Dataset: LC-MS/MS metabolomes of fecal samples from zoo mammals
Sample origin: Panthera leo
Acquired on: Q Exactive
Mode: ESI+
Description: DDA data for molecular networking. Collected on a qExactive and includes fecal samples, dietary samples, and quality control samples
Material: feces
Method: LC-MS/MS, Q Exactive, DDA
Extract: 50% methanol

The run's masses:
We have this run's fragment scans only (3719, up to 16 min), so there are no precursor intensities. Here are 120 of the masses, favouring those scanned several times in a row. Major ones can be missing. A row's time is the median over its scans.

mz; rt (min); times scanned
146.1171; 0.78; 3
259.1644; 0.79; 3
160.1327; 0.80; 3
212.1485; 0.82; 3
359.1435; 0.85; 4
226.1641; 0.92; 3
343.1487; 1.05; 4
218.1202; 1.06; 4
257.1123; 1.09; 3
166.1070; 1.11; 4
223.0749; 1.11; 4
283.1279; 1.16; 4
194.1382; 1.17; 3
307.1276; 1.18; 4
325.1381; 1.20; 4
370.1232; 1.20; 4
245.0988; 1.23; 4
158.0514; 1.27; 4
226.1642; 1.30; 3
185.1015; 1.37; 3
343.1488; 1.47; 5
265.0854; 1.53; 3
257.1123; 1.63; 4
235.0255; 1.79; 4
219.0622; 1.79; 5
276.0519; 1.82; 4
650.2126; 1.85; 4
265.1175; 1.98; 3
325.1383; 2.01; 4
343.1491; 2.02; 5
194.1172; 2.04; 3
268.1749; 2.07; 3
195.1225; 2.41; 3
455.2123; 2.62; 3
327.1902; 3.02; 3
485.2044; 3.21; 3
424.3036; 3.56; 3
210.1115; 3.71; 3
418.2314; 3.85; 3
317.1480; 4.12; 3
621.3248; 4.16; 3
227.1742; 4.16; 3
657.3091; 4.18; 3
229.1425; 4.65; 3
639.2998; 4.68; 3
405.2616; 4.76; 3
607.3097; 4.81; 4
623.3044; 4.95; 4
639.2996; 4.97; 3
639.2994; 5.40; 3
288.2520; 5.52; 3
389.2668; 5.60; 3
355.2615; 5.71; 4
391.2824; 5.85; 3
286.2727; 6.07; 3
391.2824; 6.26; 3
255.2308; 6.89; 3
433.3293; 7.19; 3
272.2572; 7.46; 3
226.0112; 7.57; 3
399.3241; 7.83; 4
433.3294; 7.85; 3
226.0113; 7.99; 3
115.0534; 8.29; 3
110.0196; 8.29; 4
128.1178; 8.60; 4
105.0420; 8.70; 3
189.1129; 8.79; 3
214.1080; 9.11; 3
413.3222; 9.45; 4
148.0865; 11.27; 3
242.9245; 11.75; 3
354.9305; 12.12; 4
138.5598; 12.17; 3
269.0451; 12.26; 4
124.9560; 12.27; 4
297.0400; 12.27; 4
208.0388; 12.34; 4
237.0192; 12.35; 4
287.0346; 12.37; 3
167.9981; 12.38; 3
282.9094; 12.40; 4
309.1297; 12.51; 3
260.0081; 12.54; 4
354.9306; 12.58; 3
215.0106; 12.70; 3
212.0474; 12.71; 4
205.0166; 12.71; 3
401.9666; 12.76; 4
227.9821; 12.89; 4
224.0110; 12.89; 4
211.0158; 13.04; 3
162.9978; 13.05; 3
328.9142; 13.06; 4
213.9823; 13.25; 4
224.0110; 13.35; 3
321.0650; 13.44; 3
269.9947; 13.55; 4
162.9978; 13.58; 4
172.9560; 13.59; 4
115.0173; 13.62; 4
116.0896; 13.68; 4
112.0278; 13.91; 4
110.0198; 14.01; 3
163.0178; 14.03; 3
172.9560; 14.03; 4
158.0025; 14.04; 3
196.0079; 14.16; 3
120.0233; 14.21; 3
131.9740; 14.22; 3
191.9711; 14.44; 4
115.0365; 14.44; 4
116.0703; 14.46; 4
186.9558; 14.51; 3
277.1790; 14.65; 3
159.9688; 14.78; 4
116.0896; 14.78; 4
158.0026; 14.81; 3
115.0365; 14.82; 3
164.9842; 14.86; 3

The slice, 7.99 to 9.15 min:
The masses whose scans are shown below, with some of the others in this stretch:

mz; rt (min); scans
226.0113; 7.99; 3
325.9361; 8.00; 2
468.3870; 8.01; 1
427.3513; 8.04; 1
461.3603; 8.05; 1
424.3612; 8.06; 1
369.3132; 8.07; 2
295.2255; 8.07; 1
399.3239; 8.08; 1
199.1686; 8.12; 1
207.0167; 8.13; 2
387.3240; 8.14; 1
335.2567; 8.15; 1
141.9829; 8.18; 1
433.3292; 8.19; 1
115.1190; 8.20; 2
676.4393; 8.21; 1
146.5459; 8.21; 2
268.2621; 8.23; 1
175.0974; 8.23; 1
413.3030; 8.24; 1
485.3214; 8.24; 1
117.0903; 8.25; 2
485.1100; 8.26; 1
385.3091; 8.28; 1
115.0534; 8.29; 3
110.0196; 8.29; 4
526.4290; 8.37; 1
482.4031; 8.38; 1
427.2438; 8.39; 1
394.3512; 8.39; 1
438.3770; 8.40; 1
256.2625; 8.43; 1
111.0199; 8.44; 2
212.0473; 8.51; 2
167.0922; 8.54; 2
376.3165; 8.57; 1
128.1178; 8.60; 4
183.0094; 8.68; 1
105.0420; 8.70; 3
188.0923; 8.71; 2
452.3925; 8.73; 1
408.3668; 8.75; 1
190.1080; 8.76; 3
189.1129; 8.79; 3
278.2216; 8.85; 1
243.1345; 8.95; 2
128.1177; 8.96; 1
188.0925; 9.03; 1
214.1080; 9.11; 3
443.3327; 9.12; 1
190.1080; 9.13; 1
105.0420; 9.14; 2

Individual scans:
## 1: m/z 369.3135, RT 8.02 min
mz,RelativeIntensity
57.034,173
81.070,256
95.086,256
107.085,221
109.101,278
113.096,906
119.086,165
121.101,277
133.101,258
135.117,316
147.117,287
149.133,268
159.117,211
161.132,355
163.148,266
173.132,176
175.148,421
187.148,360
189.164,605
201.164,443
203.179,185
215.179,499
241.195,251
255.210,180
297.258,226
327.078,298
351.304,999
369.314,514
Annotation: Composition C26H41O+; not identified further. Estimated probability 1.00. Likely class: Steroids and steroid derivatives.
Possible structures (probability):
- 0.13 CCC(=O)CCC(C)C1CCC2C3CC=C4CC(O)CCC4(C)C3CCC12C as [M+H-H2O]+
- 0.04 CCC(=O)CCC(C)C1CCC2C3CC(O)C4CC(O)CCC4(C)C3CCC12C as [M+H-2H2O]+ (in silico)
- 0.03 CCC(=O)CCC(C)C1CCC2C3C(O)CC4CC(O)CCC4(C)C3CCC12C as [M+H-2H2O]+ (in silico)
- 0.80 something else
Fragment ions:
- 57.034: C3H5O+
- 81.070: C6H9+
- 95.086: C7H11+
- 107.085: C8H11+
- 109.101: C8H13+
- 113.096: C7H13O+
- 119.086: C9H11+
- 121.101: C9H13+
- 133.101: C10H13+
- 135.117: C10H15+
- 147.117: C11H15+
- 149.133: C11H17+
- 159.117: C12H15+
- 161.132: C12H17+
- 163.148: C12H19+
- 173.132: C13H17+
- 175.148: C13H19+
- 187.148: C14H19+
- 189.164: C14H21+
- 201.164: C15H21+
- 203.179: C15H23+
- 215.179: C16H23+
- 241.195: C18H25+
- 255.210: C19H27+
- 297.258: C22H33+ loss of C4H8O
- 351.304: C26H39+ loss of H2O
- 369.314: C26H41O+ (precursor)

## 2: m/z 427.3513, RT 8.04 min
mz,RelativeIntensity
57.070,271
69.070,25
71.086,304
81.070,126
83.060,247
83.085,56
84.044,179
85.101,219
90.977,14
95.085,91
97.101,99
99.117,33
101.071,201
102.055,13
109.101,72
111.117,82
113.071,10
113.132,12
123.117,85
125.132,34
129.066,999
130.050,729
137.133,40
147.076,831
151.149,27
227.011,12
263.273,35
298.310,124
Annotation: Ion C24H47N2O4+, likely [M+H]+ of C24H46N2O4; structure open. Estimated probability 0.95. Likely class: Carboxylic acids and derivatives.
Possible structures for C24H46N2O4 [M+H]+ (probability):
- 0.12 5-amino-2-(nonadecanoylamino)-5-oxopentanoic acid, CCCCCCCCCCCCCCCCCCC(=O)NC(CCC(N)=O)C(=O)O (in silico)
- 0.88 something else
Fragment ions:
- 57.070: C4H9+
- 71.086: C5H11+
- 81.070: C6H9+
- 83.060: C4H7N2+
- 83.085: C6H11+
- 84.044: C4H6NO+
- 85.101: C6H13+
- 95.085: C7H11+
- 97.101: C7H13+
- 101.071: C4H9N2O+
- 109.101: C8H13+
- 111.117: C8H15+
- 123.117: C9H15+
- 129.066: C5H9N2O2+
- 130.050: C5H8NO3+
- 147.076: C5H11N2O3+
- 298.310: C19H40NO+

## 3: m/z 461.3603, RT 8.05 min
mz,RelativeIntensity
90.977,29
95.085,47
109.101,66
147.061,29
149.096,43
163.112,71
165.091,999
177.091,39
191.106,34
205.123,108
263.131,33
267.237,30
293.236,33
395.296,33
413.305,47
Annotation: Ion C29H49O4+, likely [M+H]+ of C29H48O4; structure open. Estimated probability 0.83. Likely class: Prenol lipids.
Possible structures for C29H48O4 [M+H]+ (probability):
- 0.47 13'-carboxy-alpha-tocopherol, Cc1c(C)c2c(c(C)c1O)CCC(C)(CCCC(C)CCCC(C)CCCC(C)C(=O)O)O2
- 0.05 Cc1c(O)cc2c(c1C)OC(C)(CCCC(C)C(CCC(C)CCCC(C)C)C(=O)O)CC2
- 0.48 something else
Fragment ions:
- 95.085: C7H11+
- 109.101: C8H13+
- 149.096: C10H13O+
- 163.112: C11H15O+
- 165.091: C10H13O2+
- 205.123: C13H17O2+
- 413.305: C27H41O3+

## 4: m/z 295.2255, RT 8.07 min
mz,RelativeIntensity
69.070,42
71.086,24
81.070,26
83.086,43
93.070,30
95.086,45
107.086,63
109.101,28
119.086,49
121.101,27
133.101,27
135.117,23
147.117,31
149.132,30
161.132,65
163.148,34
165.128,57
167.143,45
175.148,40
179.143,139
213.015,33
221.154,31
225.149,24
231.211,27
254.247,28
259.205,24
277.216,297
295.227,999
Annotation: Ion C18H31O3+, likely [M+H]+ of C18H30O3; structure open. Estimated probability 0.94.
Possible structures for C18H30O3 [M+H]+ (probability):
- 0.45 3,4-Dimethyl-5-pentyl-2-furanheptanoic acid, CCCCCc1oc(CCCCCCC(=O)O)c(C)c1C
- 0.03 CCCCCC1=C(CCCCCCCC(=O)O)CCC1=O (in silico)
- 0.52 something else
Fragment ions:
- 69.070: C5H9+
- 71.086: C5H11+
- 81.070: C6H9+
- 83.086: C6H11+
- 93.070: C7H9+
- 95.086: C7H11+
- 107.086: C8H11+
- 109.101: C8H13+
- 119.086: C9H11+
- 121.101: C9H13+
- 133.101: C10H13+
- 135.117: C10H15+
- 147.117: C11H15+
- 149.132: C11H17+
- 161.132: C12H17+
- 163.148: C12H19+
- 165.128: C11H17O+
- 167.143: C11H19O+
- 175.148: C13H19+
- 179.143: C12H19O+
- 221.154: C14H21O2+ loss of C4H10O
- 225.149: C13H21O3+ loss of C5H10
- 231.211: C17H27+ loss of CH2O2 + H2O
- 259.205: C18H27O+ loss of 2 H2O
- 277.216: C18H29O2+ loss of H2O
- 295.227: C18H31O3+ (precursor)

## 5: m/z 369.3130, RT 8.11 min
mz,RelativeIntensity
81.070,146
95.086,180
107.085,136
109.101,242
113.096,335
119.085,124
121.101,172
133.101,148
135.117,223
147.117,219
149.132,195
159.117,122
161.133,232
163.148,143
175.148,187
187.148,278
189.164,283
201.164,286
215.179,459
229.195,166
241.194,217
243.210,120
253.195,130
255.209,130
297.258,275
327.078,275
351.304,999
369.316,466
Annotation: Composition C26H41O+; not identified further. Estimated probability 1.00. Likely class: Steroids and steroid derivatives.
Fragment ions:
- 81.070: C6H9+
- 95.086: C7H11+
- 107.085: C8H11+
- 109.101: C8H13+
- 113.096: C7H13O+
- 119.085: C9H11+
- 121.101: C9H13+
- 133.101: C10H13+
- 135.117: C10H15+
- 147.117: C11H15+
- 149.132: C11H17+
- 159.117: C12H15+
- 161.133: C12H17+
- 163.148: C12H19+
- 175.148: C13H19+
- 187.148: C14H19+
- 189.164: C14H21+
- 201.164: C15H21+
- 215.179: C16H23+
- 229.195: C17H25+
- 241.194: C18H25+
- 243.210: C18H27+
- 253.195: C19H25+
- 297.258: C22H33+ loss of C4H8O
- 351.304: C26H39+ loss of H2O
- 369.316: C26H41O+ (precursor)

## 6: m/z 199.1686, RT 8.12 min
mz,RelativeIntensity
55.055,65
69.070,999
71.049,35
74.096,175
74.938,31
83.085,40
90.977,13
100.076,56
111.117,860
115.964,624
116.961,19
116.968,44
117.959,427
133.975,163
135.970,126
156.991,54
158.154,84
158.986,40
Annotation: Composition C12H23O2+; not identified further. Estimated probability 0.95.
Fragment ions:
- 55.055: C4H7+
- 69.070: C5H9+
- 83.085: C6H11+
- 111.117: C8H15+ loss of C4H8O2

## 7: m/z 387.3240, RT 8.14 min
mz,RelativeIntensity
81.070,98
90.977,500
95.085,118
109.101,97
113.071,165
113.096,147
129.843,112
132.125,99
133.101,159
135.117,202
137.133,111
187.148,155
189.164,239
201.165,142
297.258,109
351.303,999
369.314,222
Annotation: Composition C26H43O2+; not identified further.

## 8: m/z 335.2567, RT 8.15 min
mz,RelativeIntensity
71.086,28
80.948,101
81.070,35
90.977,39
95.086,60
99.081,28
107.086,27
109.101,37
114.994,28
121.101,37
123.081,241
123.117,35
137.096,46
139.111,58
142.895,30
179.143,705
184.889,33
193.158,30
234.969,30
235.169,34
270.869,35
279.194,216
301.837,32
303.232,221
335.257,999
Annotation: Composition C21H35O3+; not identified further. Estimated probability 0.99.
Fragment ions:
- 81.070: C6H9+
- 95.086: C7H11+
- 109.101: C8H13+
- 121.101: C9H13+
- 123.081: C8H11O+
- 123.117: C9H15+
- 137.096: C9H13O+
- 139.111: C9H15O+
- 179.143: C12H19O+
- 193.158: C13H21O+
- 235.169: C15H23O2+
- 303.232: C20H31O2+ loss of CH4O
- 335.257: C21H35O3+ (precursor)

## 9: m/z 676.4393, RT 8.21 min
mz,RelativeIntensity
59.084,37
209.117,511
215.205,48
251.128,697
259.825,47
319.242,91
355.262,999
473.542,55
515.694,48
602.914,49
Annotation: Ranked ion formulas (unconfirmed): C38H62NO9+ 0.74. Top candidate: [M+H]+ of C38H61NO9. Assuming C38H62NO9+: fragment formulas: 355.262 C24H35O2+, 319.242 C24H31+, 251.128 C14H19O4+, 209.117 C12H17O3+. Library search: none.

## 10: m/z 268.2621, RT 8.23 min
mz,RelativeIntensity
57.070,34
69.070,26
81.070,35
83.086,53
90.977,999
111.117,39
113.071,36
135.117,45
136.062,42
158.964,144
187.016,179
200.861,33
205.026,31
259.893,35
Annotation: Composition C17H34NO+; not identified further. This scan alone may not settle the call. Much of the strong signal is not assigned to this ion.

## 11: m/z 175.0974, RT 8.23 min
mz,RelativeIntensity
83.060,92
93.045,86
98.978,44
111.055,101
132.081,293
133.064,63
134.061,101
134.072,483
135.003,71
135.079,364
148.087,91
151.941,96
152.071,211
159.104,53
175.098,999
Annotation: Composition C9H11N4+; not identified further. Estimated probability 1.00.
Fragment ions:
- 83.060: C4H7N2+ loss of C5H4N2
- 93.045: C5H5N2+ loss of C4H6N2
- 133.064: C7H7N3+•
- 134.072: C7H8N3+ loss of C2H3N
- 135.079: C7H9N3+•
- 148.087: C8H10N3+ loss of HCN
- 175.098: C9H11N4+ (precursor)

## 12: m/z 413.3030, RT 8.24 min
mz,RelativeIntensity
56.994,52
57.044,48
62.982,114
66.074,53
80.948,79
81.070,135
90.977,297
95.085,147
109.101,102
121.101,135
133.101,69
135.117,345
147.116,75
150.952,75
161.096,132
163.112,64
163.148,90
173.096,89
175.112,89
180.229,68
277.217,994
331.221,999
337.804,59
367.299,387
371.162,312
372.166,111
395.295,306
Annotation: Composition C27H41O3+; not identified further. Estimated probability 1.00. Likely class: Steroids and steroid derivatives.
Fragment ions:
- 81.070: C6H9+
- 95.085: C7H11+
- 109.101: C8H13+
- 121.101: C9H13+
- 133.101: C10H13+
- 135.117: C10H15+
- 147.116: C11H15+
- 161.096: C11H13O+
- 163.112: C11H15O+
- 163.148: C12H19+
- 173.096: C12H13O+
- 175.112: C12H15O+
- 277.217: C18H29O2+
- 367.299: C26H39O+ loss of CH2O2
- 395.295: C27H39O2+ loss of H2O

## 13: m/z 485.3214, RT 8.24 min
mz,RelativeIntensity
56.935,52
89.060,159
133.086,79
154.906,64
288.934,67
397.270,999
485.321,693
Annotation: Ion C28H46NaO5+, likely [M+Na]+ of C28H46O5; structure open. Estimated probability 0.82.
Fragment ions:
- 397.270: C24H38NaO3+ loss of C4H8O2
- 485.321: C28H46NaO5+ (precursor)

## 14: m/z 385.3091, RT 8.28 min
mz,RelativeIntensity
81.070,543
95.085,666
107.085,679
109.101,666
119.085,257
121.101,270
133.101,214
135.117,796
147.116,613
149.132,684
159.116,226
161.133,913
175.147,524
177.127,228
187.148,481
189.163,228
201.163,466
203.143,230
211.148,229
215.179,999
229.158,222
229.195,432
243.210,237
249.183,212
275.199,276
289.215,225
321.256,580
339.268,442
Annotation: Composition C26H41O2+; not identified further. Estimated probability 1.00. Likely class: Steroids and steroid derivatives.
Fragment ions:
- 81.070: C6H9+
- 95.085: C7H11+
- 107.085: C8H11+
- 109.101: C8H13+
- 119.085: C9H11+
- 121.101: C9H13+
- 133.101: C10H13+
- 135.117: C10H15+
- 147.116: C11H15+
- 149.132: C11H17+
- 159.116: C12H15+
- 161.133: C12H17+
- 175.147: C13H19+
- 177.127: C12H17O+
- 187.148: C14H19+
- 189.163: C14H21+
- 201.163: C15H21+
- 203.143: C14H19O+
- 211.148: C16H19+
- 215.179: C16H23+
- 229.158: C16H21O+
- 229.195: C17H25+
- 243.210: C18H27+
- 289.215: C19H29O2+ loss of C7H12
- 339.268: C24H35O+ loss of C2H6O

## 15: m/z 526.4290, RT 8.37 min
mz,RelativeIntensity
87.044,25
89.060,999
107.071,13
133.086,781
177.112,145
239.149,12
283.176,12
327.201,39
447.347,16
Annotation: Ion C27H60NO8+, likely [M+NH4]+ of C27H56O8; structure open. Estimated probability 0.98. Likely class: Organooxygen compounds.
Possible structures for C27H56O8 [M+NH4]+ (probability):
- 0.19 CCCCCCCCCCCCCOCCOCCOCCOCCOCCOCCOCCO
- 0.10 CCCCCCCCCCCC(C)OCCOCCOCCOCCOCCOCCOCCO (in silico)
- 0.71 something else

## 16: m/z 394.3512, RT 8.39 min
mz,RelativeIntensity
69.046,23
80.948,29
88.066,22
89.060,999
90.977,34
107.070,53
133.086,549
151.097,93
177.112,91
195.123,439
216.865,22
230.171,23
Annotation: Ion C21H48NO5+, likely [M+NH4]+ of C21H44O5; structure open. Estimated probability 0.97. Likely class: Organooxygen compounds.
Possible structures for C21H44O5 [M+NH4]+ (probability):
- 0.13 2-[2-[2-(2-tridecoxyethoxy)ethoxy]ethoxy]ethanol, CCCCCCCCCCCCCOCCOCCOCCOCCO
- 0.06 2-[2-[2-(2-tridecan-7-yloxyethoxy)ethoxy]ethoxy]ethanol, CCCCCCC(CCCCCC)OCCOCCOCCOCCO
- 0.04 CCCCCCCCCCCC(C)OCCOCCOCCOCCO (in silico)
- 0.77 something else
Fragment ions:
- 107.070: C4H11O3+
- 151.097: C6H15O4+
- 195.123: C8H19O5+

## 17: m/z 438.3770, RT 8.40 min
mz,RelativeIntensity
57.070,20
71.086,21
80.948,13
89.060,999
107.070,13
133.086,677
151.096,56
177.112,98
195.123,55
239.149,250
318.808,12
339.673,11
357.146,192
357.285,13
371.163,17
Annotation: Ion C23H52NO6+, likely [M+NH4]+ of C23H48O6; structure open. Estimated probability 0.94. Likely class: Organooxygen compounds.
Fragment ions:
- 151.096: C6H15O4+
- 195.123: C8H19O5+
- 239.149: C10H23O6+

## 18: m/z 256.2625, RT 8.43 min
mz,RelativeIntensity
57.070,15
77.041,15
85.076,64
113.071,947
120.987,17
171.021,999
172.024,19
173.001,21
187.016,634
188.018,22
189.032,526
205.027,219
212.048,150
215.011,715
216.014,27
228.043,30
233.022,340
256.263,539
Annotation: Composition C16H34NO+; not identified further. Much of the strong signal is not assigned to this ion.

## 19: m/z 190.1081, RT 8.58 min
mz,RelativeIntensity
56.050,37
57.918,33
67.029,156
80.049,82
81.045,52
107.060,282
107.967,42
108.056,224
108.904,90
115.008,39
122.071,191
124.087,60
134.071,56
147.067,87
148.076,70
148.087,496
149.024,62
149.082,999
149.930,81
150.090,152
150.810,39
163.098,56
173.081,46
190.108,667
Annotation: Composition C9H12N5+; not identified further. Estimated probability 1.00.
Fragment ions:
- 67.029: C3H3N2+
- 80.049: C5H6N+
- 81.045: C4H5N2+
- 107.060: C6H7N2+ loss of C3H5N3
- 108.056: C5H6N3+ loss of C4H6N2
- 122.071: C6H8N3+ loss of C3H4N2
- 124.087: C6H10N3+ loss of C3H2N2
- 134.071: C7H8N3+ loss of C2H4N2
- 147.067: C7H7N4+ loss of C2H5N
- 148.087: C8H10N3+ loss of CH2N2
- 149.082: C7H9N4+ loss of C2H3N
- 150.090: C7H10N4+•
- 163.098: C8H11N4+ loss of HCN
- 173.081: C9H9N4+ loss of NH3
- 190.108: C9H12N5+ (precursor)

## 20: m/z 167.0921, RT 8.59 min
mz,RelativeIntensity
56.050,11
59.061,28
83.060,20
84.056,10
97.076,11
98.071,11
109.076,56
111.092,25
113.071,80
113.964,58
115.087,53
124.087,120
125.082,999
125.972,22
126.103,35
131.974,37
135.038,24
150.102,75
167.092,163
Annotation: Ion C7H11N4O+, likely [M+H]+ of C7H10N4O; structure open. Estimated probability 0.93. Likely class: Organonitrogen compounds.
Possible structures for C7H10N4O [M+H]+ (probability):
- 0.06 CC(=O)Nc1nc(C)nc(C)n1 (in silico)
- 0.05 CC(=O)Nc1nnc(C)c(C)n1 (in silico)
- 0.04 N-[6-(methylamino)pyrimidin-4-yl]acetamide, CNc1cc(NC(C)=O)ncn1
- 0.85 something else
Fragment ions:
- 109.076: C6H9N2+ loss of CH2N2O
- 113.071: C5H9N2O+ loss of C2H2N2
- 124.087: C6H10N3+ loss of HNCO
- 125.082: C5H9N4+ loss of C2H2O
- 167.092: C7H11N4O+ (precursor)

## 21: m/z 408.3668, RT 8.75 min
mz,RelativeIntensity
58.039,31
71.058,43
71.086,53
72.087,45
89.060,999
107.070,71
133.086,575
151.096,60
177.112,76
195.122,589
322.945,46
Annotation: [M+NH4]+ of C22H46O5; a weak lead is 2-[2-[2-(2-tetradecoxyethoxy)ethoxy]ethoxy]ethanol, CCCCCCCCCCCCCCOCCOCCOCCOCCO or something close to it. Estimated probability 0.65. Likely class: Organooxygen compounds.
Fragment ions:
- 71.086: C5H11+
- 107.070: C4H11O3+
- 151.096: C6H15O4+
- 195.122: C8H19O5+

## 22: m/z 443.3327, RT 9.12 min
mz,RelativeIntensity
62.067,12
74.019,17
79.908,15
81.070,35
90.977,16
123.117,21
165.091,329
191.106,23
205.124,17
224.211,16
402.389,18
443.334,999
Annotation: Low-mass fragments fit 165.091 C10H13O2+, 123.117 C9H15+, 81.070 C6H9+. No confident formula. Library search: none.

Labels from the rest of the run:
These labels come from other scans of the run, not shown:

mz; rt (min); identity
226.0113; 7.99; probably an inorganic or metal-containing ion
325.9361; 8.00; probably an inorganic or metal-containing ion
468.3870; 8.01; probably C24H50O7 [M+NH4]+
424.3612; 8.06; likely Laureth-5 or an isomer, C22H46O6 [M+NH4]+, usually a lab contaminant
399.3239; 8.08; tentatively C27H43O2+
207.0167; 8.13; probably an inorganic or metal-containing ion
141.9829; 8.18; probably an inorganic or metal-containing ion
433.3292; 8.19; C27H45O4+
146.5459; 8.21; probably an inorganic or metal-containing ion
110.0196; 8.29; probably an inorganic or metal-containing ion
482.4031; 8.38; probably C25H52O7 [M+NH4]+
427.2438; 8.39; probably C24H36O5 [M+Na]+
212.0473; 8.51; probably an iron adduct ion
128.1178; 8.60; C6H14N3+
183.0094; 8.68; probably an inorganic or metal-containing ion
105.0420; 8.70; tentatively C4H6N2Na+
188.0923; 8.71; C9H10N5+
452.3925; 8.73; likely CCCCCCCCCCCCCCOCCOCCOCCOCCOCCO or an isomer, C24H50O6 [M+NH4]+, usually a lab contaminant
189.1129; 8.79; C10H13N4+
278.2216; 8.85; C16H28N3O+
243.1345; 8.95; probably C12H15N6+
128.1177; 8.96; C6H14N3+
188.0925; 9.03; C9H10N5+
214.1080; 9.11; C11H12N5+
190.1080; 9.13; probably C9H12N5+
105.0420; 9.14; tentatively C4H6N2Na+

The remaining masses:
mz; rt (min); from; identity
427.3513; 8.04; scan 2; probably C24H46N2O4 [M+H]+
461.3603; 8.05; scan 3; probably C29H48O4 [M+H]+
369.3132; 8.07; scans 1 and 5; C26H41O+
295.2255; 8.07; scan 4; probably C18H30O3 [M+H]+
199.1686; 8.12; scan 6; C12H23O2+
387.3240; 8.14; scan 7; probably C26H43O2+
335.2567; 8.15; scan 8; C21H35O3+
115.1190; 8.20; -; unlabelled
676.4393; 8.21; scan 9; unlabelled
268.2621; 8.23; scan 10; probably C17H34NO+ (the spectrum may be mixed)
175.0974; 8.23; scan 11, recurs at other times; C9H11N4+ (perhaps background, or a peak's tail)
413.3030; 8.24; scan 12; C27H41O3+
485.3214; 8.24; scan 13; probably C28H46O5 [M+Na]+
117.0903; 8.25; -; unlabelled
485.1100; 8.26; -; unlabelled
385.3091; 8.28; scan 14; C26H41O2+
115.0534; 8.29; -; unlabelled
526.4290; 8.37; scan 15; probably C27H56O8 [M+NH4]+
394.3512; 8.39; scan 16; probably C21H44O5 [M+NH4]+
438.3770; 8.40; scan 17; probably C23H48O6 [M+NH4]+
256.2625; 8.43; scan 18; probably C16H34NO+ (the spectrum may be mixed)
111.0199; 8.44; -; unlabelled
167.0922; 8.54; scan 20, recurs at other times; probably C7H10N4O [M+H]+ (perhaps background, or a peak's tail)
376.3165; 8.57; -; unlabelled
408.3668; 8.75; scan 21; tentatively 2-[2-[2-(2-tetradecoxyethoxy)ethoxy]ethoxy]ethanol or an isomer, C22H46O5 [M+NH4]+, usually a lab contaminant
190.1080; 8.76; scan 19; C9H12N5+
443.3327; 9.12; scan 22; unlabelled